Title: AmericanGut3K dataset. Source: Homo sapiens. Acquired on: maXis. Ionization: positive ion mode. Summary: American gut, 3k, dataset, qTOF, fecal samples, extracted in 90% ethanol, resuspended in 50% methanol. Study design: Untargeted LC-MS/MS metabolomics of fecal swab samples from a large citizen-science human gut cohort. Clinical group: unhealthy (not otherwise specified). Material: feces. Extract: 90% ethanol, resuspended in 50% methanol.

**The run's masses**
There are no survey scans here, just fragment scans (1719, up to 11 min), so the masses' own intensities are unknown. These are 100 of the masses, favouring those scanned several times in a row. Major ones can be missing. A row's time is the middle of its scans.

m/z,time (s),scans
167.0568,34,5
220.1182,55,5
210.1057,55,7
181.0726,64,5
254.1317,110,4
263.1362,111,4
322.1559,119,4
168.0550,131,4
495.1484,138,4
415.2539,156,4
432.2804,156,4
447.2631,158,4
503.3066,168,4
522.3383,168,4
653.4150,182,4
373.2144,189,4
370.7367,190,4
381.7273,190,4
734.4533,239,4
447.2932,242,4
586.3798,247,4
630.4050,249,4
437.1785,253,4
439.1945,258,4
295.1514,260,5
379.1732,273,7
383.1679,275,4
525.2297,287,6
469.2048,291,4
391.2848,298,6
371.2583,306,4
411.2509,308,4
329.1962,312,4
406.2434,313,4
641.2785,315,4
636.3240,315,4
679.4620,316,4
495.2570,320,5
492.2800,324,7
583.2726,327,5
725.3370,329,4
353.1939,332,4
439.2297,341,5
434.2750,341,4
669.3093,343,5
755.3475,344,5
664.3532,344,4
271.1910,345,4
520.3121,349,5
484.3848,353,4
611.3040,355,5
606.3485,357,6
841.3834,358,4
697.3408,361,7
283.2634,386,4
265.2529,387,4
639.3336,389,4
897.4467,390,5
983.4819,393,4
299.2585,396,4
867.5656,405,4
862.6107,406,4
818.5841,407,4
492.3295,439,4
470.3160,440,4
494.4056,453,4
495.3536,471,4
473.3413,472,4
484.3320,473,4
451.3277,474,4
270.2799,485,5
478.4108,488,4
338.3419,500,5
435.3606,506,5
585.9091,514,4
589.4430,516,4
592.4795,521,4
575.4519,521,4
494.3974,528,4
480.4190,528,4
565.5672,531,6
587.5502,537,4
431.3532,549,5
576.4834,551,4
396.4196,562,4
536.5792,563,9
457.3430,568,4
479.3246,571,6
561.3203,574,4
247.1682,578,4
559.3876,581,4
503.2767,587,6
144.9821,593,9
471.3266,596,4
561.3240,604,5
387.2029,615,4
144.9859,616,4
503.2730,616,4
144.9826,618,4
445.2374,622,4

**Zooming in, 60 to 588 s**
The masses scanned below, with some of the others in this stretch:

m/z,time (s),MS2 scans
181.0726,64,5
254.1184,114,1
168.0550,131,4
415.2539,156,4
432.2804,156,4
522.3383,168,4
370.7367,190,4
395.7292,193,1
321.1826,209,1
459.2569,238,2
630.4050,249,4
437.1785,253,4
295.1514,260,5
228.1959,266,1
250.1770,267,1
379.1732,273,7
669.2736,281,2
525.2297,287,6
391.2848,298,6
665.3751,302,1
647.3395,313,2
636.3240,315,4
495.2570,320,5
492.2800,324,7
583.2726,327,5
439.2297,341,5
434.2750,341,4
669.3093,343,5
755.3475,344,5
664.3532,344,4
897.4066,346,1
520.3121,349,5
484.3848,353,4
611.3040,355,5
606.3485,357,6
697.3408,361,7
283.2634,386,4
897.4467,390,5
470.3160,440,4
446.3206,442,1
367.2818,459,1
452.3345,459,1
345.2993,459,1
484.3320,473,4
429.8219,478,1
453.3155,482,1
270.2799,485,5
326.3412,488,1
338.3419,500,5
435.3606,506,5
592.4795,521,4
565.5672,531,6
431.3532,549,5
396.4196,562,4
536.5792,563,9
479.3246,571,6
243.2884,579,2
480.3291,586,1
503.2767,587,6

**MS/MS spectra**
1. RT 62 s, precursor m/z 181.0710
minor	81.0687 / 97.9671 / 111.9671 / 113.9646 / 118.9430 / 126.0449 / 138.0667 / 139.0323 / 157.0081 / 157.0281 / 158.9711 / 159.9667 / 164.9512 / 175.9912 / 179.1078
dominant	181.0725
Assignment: The ion is C7H9N4O2+. This scan alone may not settle the call.

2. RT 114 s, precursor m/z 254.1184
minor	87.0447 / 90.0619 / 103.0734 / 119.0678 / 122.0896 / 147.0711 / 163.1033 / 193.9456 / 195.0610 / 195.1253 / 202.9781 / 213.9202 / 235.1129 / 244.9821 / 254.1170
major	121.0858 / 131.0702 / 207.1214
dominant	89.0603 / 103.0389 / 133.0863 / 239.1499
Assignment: By mass alone: 121.0858 C5H13O3+, 103.0389 C4H7O3+, 89.0603 C4H9O2+, 87.0447 C4H7O2+. Often a marker: 89.0603 (polyethylene glycol unit); isomers are possible. Formula: undetermined. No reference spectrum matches.

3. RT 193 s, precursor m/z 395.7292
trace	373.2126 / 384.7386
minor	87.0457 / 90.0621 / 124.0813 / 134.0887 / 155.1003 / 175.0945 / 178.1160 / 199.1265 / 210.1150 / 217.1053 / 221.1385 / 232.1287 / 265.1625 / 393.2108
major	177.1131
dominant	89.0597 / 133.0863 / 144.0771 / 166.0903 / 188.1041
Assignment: By mass alone: 89.0597 C4H9O2+. Often a marker: 89.0597 (polyethylene glycol unit); isomers are possible. Formula: undetermined. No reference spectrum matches.

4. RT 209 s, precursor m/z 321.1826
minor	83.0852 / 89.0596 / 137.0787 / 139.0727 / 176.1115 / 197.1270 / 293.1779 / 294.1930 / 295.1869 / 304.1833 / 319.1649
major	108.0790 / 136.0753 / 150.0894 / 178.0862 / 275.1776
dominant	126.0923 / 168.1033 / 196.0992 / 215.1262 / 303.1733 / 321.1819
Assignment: Ion formula probably C17H25N2O4+. This scan alone may not settle the call.

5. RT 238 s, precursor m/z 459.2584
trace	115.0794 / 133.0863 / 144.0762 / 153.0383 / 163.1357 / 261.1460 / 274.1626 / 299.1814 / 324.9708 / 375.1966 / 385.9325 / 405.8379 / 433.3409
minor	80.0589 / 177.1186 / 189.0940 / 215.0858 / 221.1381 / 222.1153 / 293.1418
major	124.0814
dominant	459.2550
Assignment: By mass alone: 144.0762 C5H10N3O2+. Formula: undetermined. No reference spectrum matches.

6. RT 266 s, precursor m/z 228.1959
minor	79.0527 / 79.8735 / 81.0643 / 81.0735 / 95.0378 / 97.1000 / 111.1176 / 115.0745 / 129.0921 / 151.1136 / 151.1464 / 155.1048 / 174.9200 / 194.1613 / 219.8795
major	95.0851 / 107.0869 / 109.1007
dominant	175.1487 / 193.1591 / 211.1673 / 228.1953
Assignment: The ion is C13H26NO2+. This scan alone may not settle the call.
Peak formulas, by exact mass: 228.1953: C13H26NO2+ (precursor) | 193.1591: C13H21O+ loss of H2O + NH3 | 175.1487: C13H19+ loss of 2 H2O + NH3 | 115.0745: C6H11O2+ loss of C7H15N | 111.1176: C8H15+ loss of C5H11NO2 | 109.1007: C8H13+ loss of C5H13NO2 | 97.1000: C7H13+ loss of C6H13NO2 | 95.0851: C7H11+ loss of C6H15NO2

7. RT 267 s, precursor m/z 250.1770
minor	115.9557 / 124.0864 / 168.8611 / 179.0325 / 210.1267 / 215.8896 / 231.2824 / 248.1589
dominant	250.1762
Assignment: The ion is C13H25NNaO2+. This ion alone may not settle the call.

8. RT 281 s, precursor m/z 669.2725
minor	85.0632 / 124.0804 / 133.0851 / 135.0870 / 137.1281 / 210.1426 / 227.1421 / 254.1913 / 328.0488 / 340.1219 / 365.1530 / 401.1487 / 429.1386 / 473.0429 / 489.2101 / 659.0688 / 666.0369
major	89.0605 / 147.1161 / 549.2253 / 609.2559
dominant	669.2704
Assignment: Losses from the precursor: C6H12O6 to 489.2101. By mass alone: 147.1161 C11H15+, 89.0605 C4H9O2+. Often a marker: 89.0605 (polyethylene glycol unit); isomers are possible. Formula: undetermined. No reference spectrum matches.

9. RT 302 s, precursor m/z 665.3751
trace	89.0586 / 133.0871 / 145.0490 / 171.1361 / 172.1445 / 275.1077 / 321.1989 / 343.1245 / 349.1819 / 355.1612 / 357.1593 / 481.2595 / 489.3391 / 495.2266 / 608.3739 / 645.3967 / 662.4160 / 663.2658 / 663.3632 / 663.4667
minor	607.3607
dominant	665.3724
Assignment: Ion formula probably C30H58NaO14+. This ion alone may not settle the call.

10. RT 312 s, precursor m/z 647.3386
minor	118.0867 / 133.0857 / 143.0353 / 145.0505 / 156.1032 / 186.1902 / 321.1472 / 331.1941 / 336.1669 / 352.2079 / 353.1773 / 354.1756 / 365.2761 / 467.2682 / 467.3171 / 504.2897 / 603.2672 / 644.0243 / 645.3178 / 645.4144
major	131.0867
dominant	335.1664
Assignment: Ion formula probably C35H51O11+. This scan alone may not settle the call.

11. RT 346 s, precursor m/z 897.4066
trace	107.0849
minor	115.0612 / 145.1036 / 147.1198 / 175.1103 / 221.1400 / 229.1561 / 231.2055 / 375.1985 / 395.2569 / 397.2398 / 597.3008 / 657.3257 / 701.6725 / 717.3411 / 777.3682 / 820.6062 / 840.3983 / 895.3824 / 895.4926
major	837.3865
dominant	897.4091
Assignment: Ion formula probably C42H66NaO19+. This scan alone may not settle the call.
Peak formulas, by exact mass: 897.4091: C42H66NaO19+ (precursor) | 837.3865: C40H62NaO17+ loss of C2H4O2 | 717.3411: C36H54NaO13+ loss of C6H12O6 | 597.3008: C32H46NaO9+ | 397.2398: C18H37O9+ | 229.1561: C14H22NaO+ | 175.1103: C12H15O+ | 107.0849: C8H11+

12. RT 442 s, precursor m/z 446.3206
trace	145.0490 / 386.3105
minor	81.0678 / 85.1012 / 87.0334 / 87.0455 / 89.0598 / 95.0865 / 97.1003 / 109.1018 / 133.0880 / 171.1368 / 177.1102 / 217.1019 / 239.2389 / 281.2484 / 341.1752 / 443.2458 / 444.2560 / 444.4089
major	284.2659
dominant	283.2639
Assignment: By mass alone: 109.1018 C8H13+, 97.1003 C7H13+, 89.0598 C4H9O2+, 85.1012 C6H13+. Formula: undetermined. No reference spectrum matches.

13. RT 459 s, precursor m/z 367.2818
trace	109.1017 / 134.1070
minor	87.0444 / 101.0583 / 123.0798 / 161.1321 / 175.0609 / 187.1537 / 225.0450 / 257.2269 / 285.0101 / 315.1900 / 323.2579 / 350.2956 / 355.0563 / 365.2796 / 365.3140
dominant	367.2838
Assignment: Ion formula probably C20H40NaO4+. This scan alone may not settle the call.

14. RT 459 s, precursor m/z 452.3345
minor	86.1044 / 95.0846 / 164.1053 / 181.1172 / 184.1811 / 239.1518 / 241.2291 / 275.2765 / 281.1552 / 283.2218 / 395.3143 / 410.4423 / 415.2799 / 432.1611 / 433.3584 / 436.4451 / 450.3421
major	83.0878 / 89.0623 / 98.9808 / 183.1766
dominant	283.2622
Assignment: Ion formula probably C26H46NO5+. This scan alone may not settle the call. Some main peaks are unassigned, so the spectrum may be mixed.

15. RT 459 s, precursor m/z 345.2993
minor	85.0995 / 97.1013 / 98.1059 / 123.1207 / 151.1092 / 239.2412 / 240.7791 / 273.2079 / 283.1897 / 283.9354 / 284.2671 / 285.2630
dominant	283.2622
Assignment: Tentatively 2-(2-hydroxyethoxy)ethyl hexadecanoate, CCCCCCCCCCCCCCCC(=O)OCCOCCO or a related isomer (C20H40O4, [M+H]+). Likely class: Fatty Acyls. This scan alone may not settle the call.
Peak formulas, by exact mass: 283.2622: C18H35O2+ loss of C2H6O2 | 97.1013: C7H13+

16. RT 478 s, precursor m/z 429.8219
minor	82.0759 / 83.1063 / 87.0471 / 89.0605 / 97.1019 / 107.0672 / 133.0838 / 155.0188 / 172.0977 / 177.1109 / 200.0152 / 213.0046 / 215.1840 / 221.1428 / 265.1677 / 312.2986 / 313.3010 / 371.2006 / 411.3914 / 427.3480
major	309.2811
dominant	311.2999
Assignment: By mass alone: 97.1019 C7H13+, 89.0605 C4H9O2+. Formula: undetermined. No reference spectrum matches.

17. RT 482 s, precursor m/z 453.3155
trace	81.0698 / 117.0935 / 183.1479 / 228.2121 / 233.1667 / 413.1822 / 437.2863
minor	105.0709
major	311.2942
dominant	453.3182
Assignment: Likely Sorbitan stearate, CCCCCCCCCCCCCCCCCC(=O)OCC(O)C1OCC(O)C1O or a close isomer (C24H46O6, [M+Na]+). This scan alone may not settle the call.
Peak formulas, by exact mass: 453.3182: C24H46NaO6+ (precursor) | 437.2863: C23H42NaO6+ loss of CH4 | 311.2942: C20H39O2+ loss of C4H7NaO4 | 81.0698: C6H9+
Structure candidates for C24H46O6 [M+Na]+, most likely first: 36% Sorbitan stearate, CCCCCCCCCCCCCCCCCC(=O)OCC(O)C1OCC(O)C1O | 64% not listed

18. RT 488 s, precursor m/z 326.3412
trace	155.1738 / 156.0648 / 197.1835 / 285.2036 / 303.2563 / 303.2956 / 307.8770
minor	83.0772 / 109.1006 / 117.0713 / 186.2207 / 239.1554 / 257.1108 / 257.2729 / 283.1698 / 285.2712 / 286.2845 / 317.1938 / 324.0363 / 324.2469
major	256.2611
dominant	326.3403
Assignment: Ion formula probably C21H44NO+.

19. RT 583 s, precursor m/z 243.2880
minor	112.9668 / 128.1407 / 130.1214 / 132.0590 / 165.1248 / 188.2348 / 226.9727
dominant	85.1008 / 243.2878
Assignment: Ion formula probably C16H36N+. The selected precursor is its M+1 isotope peak.

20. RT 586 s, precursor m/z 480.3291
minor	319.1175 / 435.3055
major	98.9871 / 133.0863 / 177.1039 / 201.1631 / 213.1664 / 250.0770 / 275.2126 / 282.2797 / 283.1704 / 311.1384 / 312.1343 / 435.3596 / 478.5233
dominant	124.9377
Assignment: Losses from the precursor: CH3NO to 435.3055. Formula: undetermined. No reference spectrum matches.

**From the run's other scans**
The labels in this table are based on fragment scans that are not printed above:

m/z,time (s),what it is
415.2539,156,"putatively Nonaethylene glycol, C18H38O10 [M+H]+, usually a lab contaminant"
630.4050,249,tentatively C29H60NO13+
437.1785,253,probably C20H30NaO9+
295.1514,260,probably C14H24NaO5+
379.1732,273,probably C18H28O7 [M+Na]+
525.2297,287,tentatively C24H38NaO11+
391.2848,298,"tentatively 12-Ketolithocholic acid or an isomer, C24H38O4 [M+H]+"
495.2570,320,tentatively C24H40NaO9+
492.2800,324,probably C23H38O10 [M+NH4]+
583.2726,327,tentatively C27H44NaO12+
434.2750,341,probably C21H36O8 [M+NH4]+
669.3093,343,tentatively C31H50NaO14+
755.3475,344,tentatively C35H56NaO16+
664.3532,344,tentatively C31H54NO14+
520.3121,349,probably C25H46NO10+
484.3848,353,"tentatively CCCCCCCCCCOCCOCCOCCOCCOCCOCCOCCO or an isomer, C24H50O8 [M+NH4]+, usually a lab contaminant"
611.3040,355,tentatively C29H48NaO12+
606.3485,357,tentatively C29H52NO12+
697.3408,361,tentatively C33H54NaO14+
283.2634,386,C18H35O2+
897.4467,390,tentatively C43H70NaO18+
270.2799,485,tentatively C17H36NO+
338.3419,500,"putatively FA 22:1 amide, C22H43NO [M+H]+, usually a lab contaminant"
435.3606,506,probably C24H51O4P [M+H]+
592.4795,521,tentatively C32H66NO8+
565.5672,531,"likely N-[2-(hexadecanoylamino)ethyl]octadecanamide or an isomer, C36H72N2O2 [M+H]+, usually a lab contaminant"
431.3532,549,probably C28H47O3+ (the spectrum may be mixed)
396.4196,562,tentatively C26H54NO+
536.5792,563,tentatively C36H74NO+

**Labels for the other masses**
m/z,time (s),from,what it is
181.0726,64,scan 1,probably C7H9N4O2+
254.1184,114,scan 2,unassigned
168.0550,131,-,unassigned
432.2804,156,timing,"probably [M+NH4]+ of the molecule that gives 415.2539 (putatively Nonaethylene glycol), usually a lab contaminant"
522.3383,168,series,"probably an ethoxylated polymer, one of a series with steps of C2H4O"
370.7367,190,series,"probably an ethoxylated polymer, one of a series with steps of C2H4O"
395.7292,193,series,"probably an ethoxylated polymer, one of a series with steps of C2H4O"
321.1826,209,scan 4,tentatively C17H25N2O4+
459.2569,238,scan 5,unassigned
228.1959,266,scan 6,probably C13H26NO2+
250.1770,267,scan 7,probably C13H25NNaO2+
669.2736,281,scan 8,unassigned
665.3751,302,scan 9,tentatively C30H58NaO14+
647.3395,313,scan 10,tentatively C35H51O11+
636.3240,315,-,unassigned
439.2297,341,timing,probably [M+Na]+ of the molecule that gives 434.2750 (C21H36O8)
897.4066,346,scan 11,tentatively C42H66NaO19+
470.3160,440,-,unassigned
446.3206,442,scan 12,unassigned
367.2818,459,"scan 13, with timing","probably [M+Na]+ of the molecule that gives 345.2993 (tentatively 2-(2-hydroxyethoxy)ethyl hexadecanoate or an isomer), usually a lab contaminant"
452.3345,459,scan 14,tentatively C26H46NO5+ (the spectrum may be mixed)
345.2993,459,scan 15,"tentatively 2-(2-hydroxyethoxy)ethyl hexadecanoate or an isomer, C20H40O4 [M+H]+, usually a lab contaminant"
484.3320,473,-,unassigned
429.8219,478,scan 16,unassigned
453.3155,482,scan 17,"likely Sorbitan stearate or an isomer, C24H46O6 [M+Na]+, usually a lab contaminant"
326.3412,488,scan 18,tentatively C21H44NO+
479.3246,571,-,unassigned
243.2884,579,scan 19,perhaps an isotope peak of C16H36N+
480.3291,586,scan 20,unassigned
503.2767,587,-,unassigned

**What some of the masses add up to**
- At 156 s, 2 masses probably come from one molecule, putatively Nonaethylene glycol (C18H38O10), usually a lab contaminant: 415.2539 [M+H]+ and 432.2804 [M+NH4]+.
- At 341 s, 2 masses probably come from one molecule, C21H36O8: 434.2750 [M+NH4]+ and 439.2297 [M+Na]+.
- At 459 s, 2 masses probably come from one molecule, tentatively 2-(2-hydroxyethoxy)ethyl hexadecanoate or an isomer (C20H40O4), usually a lab contaminant: 345.2993 [M+H]+ and 367.2818 [M+Na]+.